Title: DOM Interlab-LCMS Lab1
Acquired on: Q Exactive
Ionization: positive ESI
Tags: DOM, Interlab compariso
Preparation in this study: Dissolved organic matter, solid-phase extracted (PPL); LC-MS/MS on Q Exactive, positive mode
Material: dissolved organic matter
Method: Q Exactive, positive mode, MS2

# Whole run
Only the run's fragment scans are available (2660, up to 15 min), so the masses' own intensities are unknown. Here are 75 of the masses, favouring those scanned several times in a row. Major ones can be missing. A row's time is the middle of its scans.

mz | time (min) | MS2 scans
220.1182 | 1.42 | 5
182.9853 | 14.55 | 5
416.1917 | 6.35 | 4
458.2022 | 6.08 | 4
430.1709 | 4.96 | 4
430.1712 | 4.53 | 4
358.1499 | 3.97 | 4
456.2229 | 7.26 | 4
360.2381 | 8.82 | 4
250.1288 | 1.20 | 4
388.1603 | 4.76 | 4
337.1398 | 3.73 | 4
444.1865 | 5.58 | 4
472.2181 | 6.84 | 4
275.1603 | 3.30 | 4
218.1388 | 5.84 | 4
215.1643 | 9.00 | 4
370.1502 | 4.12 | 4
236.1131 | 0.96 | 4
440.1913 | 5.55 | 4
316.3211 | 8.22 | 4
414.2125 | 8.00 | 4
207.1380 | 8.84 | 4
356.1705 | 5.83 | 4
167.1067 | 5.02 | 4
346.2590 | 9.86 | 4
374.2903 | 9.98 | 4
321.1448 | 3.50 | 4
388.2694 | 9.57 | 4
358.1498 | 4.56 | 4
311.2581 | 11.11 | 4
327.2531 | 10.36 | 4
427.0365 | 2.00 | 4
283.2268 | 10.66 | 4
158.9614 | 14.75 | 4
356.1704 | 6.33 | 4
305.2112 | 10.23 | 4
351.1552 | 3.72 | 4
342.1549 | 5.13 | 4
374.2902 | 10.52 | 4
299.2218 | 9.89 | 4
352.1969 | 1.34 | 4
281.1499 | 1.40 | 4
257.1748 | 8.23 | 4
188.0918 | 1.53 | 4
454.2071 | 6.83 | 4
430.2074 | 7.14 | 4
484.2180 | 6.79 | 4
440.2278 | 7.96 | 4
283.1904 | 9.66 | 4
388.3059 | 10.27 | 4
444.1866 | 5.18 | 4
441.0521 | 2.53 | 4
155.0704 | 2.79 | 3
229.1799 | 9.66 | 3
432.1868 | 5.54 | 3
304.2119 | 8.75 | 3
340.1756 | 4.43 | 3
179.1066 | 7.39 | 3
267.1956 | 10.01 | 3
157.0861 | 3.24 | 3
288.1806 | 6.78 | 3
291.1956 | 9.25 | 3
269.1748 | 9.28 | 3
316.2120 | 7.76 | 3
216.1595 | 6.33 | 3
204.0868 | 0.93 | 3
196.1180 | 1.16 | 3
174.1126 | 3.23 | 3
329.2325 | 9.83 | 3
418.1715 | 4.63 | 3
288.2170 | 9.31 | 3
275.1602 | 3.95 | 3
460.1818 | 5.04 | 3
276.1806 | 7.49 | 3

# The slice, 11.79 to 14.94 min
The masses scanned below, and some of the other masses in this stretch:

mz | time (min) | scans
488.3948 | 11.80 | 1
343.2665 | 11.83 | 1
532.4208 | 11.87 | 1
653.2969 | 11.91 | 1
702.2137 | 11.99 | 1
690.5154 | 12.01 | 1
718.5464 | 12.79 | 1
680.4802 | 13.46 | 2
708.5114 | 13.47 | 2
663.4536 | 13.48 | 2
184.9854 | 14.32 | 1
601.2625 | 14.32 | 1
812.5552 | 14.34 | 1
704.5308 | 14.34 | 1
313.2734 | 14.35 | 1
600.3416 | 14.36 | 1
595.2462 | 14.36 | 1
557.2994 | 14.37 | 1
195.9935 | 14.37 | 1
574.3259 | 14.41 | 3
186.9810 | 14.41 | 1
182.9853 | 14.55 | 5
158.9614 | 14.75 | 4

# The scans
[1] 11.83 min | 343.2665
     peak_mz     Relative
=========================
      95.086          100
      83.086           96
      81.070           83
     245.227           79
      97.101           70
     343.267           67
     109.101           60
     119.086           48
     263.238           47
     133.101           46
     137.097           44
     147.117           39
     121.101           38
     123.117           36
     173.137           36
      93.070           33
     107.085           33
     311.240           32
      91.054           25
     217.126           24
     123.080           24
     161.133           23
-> Ion formula probably C20H39O2S+.
Fragment ions:
- 81.070 C6H9+
- 83.086 C6H11+
- 91.054 C7H7+
- 93.070 C7H9+
- 95.086 C7H11+
- 97.101 C7H13+
- 107.085 C8H11+
- 109.101 C8H13+
- 119.086 C9H11+
- 121.101 C9H13+
- 123.080 C8H11O+
- 123.117 C9H15+
- 133.101 C10H13+
- 137.097 C9H13O+
- 147.117 C11H15+
- 161.133 C12H17+
- 173.137 C10H21S+ (loss of C10H18O2)
- 217.126 C11H21O2S+ (loss of C9H18)
- 245.227 C18H29+
- 263.238 C18H31O+
- 311.240 C19H35OS+ (loss of CH4O)
- 343.267 C20H39O2S+ (precursor)

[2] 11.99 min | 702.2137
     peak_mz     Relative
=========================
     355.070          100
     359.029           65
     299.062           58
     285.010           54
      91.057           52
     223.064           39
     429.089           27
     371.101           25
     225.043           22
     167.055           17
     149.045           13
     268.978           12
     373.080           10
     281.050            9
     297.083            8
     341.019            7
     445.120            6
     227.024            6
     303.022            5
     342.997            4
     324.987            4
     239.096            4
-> Reads as siloxane background ion.

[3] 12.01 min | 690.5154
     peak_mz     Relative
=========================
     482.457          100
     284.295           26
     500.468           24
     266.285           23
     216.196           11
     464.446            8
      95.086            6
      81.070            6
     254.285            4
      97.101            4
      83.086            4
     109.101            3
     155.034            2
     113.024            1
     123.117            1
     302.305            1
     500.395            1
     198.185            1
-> Likely the lipid HexCer 31:1;O4 (C37H71NO10, [M+H]+).
Fragment ions:
- 81.070 C6H9+
- 95.086 C7H11+
- 216.196 C12H26NO2+
- 254.285 C17H36N+
- 266.285 C18H36N+
- 284.295 C18H38NO+
- 464.446 C30H58NO2+
- 482.457 C30H60NO3+
- 500.468 C30H62NO4+ (loss of C7H10O6)

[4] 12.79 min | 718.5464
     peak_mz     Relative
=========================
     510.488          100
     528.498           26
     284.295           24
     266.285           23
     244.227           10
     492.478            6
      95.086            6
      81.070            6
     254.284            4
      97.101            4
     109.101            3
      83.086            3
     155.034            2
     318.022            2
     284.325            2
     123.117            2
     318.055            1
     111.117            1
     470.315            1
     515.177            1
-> Likely formula C39H75NO10 ([M+H]+, ion C39H76NO10+). Class: Sphingolipids.
Candidates for C39H75NO10 [M+H]+, with the chance of each:
- 0.16 CCCCCCCCCCCCCCCC(O)C(COC1OC(C(=O)OC)C(O)C(O)C1O)NC(=O)C(O)CCCCCCCCCCCC
- 0.84 none of these
Fragment ions:
- 81.070 C6H9+
- 95.086 C7H11+
- 244.227 C14H30NO2+
- 266.285 C18H36N+
- 284.295 C18H38NO+
- 492.478 C32H62NO2+
- 510.488 C32H64NO3+
- 528.498 C32H66NO4+ (loss of C7H10O6)

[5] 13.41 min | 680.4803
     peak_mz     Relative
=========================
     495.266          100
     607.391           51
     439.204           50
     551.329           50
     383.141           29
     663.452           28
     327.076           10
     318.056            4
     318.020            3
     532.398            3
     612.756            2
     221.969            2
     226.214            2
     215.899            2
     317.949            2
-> Likely Tris(2,4-di-tert-butylphenyl)phosphate, CC(C)(C)c1ccc(OP(=O)(Oc2ccc(C(C)(C)C)cc2C(C)(C)C)Oc2ccc(C(C)(C)C)cc2C(C)(C)C)c(C(C)(C)C)c1 (C42H63O4P, [M+NH4]+). Class: Organic phosphoric acids and derivatives.
Candidates for C42H63O4P [M+NH4]+, with the chance of each:
- 0.84 Tris(2,4-di-tert-butylphenyl)phosphate, CC(C)(C)c1ccc(OP(=O)(Oc2ccc(C(C)(C)C)cc2C(C)(C)C)Oc2ccc(C(C)(C)C)cc2C(C)(C)C)c(C(C)(C)C)c1
- 0.16 none of these
Fragment ions:
- 383.141 C22H24O4P+
- 439.204 C26H32O4P+
- 495.266 C30H40O4P+ (loss of C12H27N)
- 551.329 C34H48O4P+ (loss of C8H19N)
- 607.391 C38H56O4P+ (loss of C4H11N)

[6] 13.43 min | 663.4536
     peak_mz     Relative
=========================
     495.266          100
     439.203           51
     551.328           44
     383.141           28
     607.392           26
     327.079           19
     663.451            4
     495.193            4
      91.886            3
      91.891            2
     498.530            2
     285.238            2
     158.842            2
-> Comes out with scan 5, and together they fit one molecule, C42H63O4P, as [M+NH4]+ there and [M+H]+ here. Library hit: Tris(2,4-di-tert-butylphenyl)phosphate; C42H63O4P; [M+H]+; CC(C)(C)c1ccc(OP(=O)(Oc2ccc(C(C)(C)C)cc2C(C)(C)C)Oc2ccc(C(C)(C)C)cc2C(C)(C)C)c(C(C)(C)C)c1. (Organic acids and derivatives > Organic phosphoric acids and derivatives).
Fragment ions:
- 383.141 C22H24O4P+
- 439.203 C26H32O4P+
- 495.266 C30H40O4P+ (loss of C12H24)
- 551.328 C34H48O4P+ (loss of C8H16)
- 607.392 C38H56O4P+ (loss of C4H8)
- 663.451 C42H64O4P+ (precursor)

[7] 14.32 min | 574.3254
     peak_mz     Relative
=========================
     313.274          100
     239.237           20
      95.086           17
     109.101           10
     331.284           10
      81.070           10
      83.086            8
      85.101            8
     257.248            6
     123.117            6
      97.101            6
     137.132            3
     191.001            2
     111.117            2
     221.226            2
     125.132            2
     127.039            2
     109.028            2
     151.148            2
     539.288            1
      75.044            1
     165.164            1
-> A weak lead: SQMG 16:0, C25H48O11S, [M+NH4]+.
Fragment ions:
- 81.070 C6H9+
- 83.086 C6H11+
- 85.101 C6H13+
- 95.086 C7H11+
- 97.101 C7H13+
- 109.101 C8H13+
- 123.117 C9H15+
- 239.237 C16H31O+
- 257.248 C16H33O2+
- 313.274 C19H37O3+
- 331.284 C19H39O4+

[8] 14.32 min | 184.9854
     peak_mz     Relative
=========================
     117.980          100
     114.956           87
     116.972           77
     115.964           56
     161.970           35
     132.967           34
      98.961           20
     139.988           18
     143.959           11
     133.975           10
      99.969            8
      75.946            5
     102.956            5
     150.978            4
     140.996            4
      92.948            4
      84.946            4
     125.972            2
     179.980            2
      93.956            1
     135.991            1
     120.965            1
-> Reads as inorganic or metal-containing ion.

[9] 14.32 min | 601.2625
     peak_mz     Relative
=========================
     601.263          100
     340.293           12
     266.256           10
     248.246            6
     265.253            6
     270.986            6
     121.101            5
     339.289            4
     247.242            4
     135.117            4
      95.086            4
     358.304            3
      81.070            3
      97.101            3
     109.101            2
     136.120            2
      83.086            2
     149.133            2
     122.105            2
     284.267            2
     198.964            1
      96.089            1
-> Appears at about the same time as scan 7, and together they fit one molecule, C25H48O11S, as [M+NH4]+ there and [M+2Na-H]+ here. From this scan alone: Fragments with one fitting formula: 149.133 C11H17+, 135.117 C10H15+, 121.101 C9H13+, 109.101 C8H13+, 97.101 C7H13+, 95.086 C7H11+, 83.086 C6H11+, 81.070 C6H9+. No formula scored well. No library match.

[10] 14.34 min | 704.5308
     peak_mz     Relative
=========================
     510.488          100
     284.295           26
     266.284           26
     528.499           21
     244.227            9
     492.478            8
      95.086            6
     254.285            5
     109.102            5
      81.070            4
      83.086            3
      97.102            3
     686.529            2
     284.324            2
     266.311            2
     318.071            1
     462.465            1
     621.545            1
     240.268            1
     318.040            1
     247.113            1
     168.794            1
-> [M+H]+ of C38H73NO10; a weak lead is Alpha-Galactouronosylceramide II, CCCCCCCCCCCCCCCC(O)C(COC1OC(C(=O)O)C(O)C(O)C1O)NC(=O)C(O)CCCCCCCCCCCC or something close to it. Class: Sphingolipids.
Candidates for C38H73NO10 [M+H]+, with the chance of each:
- 0.40 Alpha-Galactouronosylceramide II, CCCCCCCCCCCCCCCC(O)C(COC1OC(C(=O)O)C(O)C(O)C1O)NC(=O)C(O)CCCCCCCCCCCC
- 0.60 none of these
Fragment ions:
- 81.070 C6H9+
- 95.086 C7H11+
- 109.102 C8H13+
- 244.227 C14H30NO2+
- 254.285 C17H36N+
- 266.284 C18H36N+
- 284.295 C18H38NO+
- 492.478 C32H62NO2+
- 510.488 C32H64NO3+ (loss of C6H10O7)
- 528.499 C32H66NO4+ (loss of C6H8O6)

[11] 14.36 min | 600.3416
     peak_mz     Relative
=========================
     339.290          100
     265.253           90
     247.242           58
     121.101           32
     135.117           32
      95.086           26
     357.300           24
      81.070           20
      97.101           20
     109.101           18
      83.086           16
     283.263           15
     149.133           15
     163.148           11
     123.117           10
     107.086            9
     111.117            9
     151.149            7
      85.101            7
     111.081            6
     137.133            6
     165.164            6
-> A weak lead: SQMG 18:1, C27H50O11S, [M+NH4]+.
Fragment ions:
- 81.070 C6H9+
- 83.086 C6H11+
- 85.101 C6H13+
- 95.086 C7H11+
- 97.101 C7H13+
- 107.086 C8H11+
- 109.101 C8H13+
- 111.081 C7H11O+
- 111.117 C8H15+
- 121.101 C9H13+
- 123.117 C9H15+
- 135.117 C10H15+
- 137.133 C10H17+
- 149.133 C11H17+
- 151.149 C11H19+
- 163.148 C12H19+
- 165.164 C12H21+
- 247.242 C18H31+
- 265.253 C18H33O+
- 283.263 C18H35O2+
- 339.290 C21H39O3+
- 357.300 C21H41O4+

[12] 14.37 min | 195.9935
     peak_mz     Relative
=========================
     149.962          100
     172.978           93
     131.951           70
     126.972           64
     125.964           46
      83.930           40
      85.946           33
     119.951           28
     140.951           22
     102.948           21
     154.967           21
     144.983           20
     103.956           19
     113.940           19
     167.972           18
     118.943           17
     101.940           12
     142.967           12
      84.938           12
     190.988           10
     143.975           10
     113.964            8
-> Reads as inorganic or metal-containing ion.

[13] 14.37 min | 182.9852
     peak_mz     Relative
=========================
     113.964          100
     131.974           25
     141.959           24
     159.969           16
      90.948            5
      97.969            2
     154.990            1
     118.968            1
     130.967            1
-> Reads as inorganic or metal-containing ion.

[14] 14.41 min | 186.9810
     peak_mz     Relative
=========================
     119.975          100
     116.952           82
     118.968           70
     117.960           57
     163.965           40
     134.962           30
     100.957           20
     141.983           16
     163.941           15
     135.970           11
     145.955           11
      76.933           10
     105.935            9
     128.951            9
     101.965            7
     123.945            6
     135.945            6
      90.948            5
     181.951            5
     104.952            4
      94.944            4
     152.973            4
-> Reads as inorganic or metal-containing ion.

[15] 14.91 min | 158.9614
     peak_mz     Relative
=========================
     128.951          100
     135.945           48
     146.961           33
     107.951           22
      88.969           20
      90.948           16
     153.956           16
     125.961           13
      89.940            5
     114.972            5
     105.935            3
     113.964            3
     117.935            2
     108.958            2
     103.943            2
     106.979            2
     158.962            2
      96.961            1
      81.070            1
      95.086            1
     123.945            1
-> Reads as salt cluster ion.

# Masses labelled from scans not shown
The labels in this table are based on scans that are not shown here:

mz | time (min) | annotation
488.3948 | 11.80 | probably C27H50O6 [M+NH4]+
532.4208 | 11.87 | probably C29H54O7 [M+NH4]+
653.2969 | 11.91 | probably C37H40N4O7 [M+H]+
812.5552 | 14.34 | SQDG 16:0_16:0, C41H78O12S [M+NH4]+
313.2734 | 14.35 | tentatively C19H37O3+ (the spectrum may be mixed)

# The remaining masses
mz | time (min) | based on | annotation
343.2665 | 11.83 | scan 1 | tentatively C20H39O2S+
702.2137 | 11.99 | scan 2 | probably a siloxane background ion
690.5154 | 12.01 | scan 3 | likely HexCer 31:1;O4, C37H71NO10 [M+H]+
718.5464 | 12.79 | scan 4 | probably C39H75NO10 [M+H]+
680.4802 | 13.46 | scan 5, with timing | probably [M+NH4]+ of the molecule that gives 663.4536 (putatively Tris(2,4-di-tert-butylphenyl)phosphate), usually a lab contaminant
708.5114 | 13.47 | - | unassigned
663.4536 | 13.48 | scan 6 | putatively Tris(2,4-di-tert-butylphenyl)phosphate, C42H63O4P [M+H]+, usually a lab contaminant
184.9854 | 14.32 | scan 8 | probably an inorganic or metal-containing ion
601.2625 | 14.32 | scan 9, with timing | probably [M+2Na-H]+ of the molecule that gives 574.3259 (tentatively SQMG 16:0)
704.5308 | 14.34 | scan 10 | tentatively Alpha-Galactouronosylceramide II or an isomer, C38H73NO10 [M+H]+
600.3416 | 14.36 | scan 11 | tentatively SQMG 18:1, C27H50O11S [M+NH4]+
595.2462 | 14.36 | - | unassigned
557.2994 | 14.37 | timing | probably [M+H]+ of the molecule that gives 574.3259 (tentatively SQMG 16:0)
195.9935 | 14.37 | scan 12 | probably an inorganic or metal-containing ion
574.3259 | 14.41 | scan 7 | tentatively SQMG 16:0, C25H48O11S [M+NH4]+
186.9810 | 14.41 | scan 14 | probably an inorganic or metal-containing ion
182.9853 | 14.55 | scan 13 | probably an inorganic or metal-containing ion
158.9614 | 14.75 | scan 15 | probably a salt cluster ion

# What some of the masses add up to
- At 13.48 min, 2 masses probably come from one molecule, putatively Tris(2,4-di-tert-butylphenyl)phosphate (C42H63O4P), usually a lab contaminant: 663.4536 [M+H]+ and 680.4802 [M+NH4]+.
- At 14.41 min, 3 masses probably come from one molecule, tentatively SQMG 16:0 (C25H48O11S): 574.3259 [M+NH4]+, 557.2994 [M+H]+ and 601.2625 [M+2Na-H]+.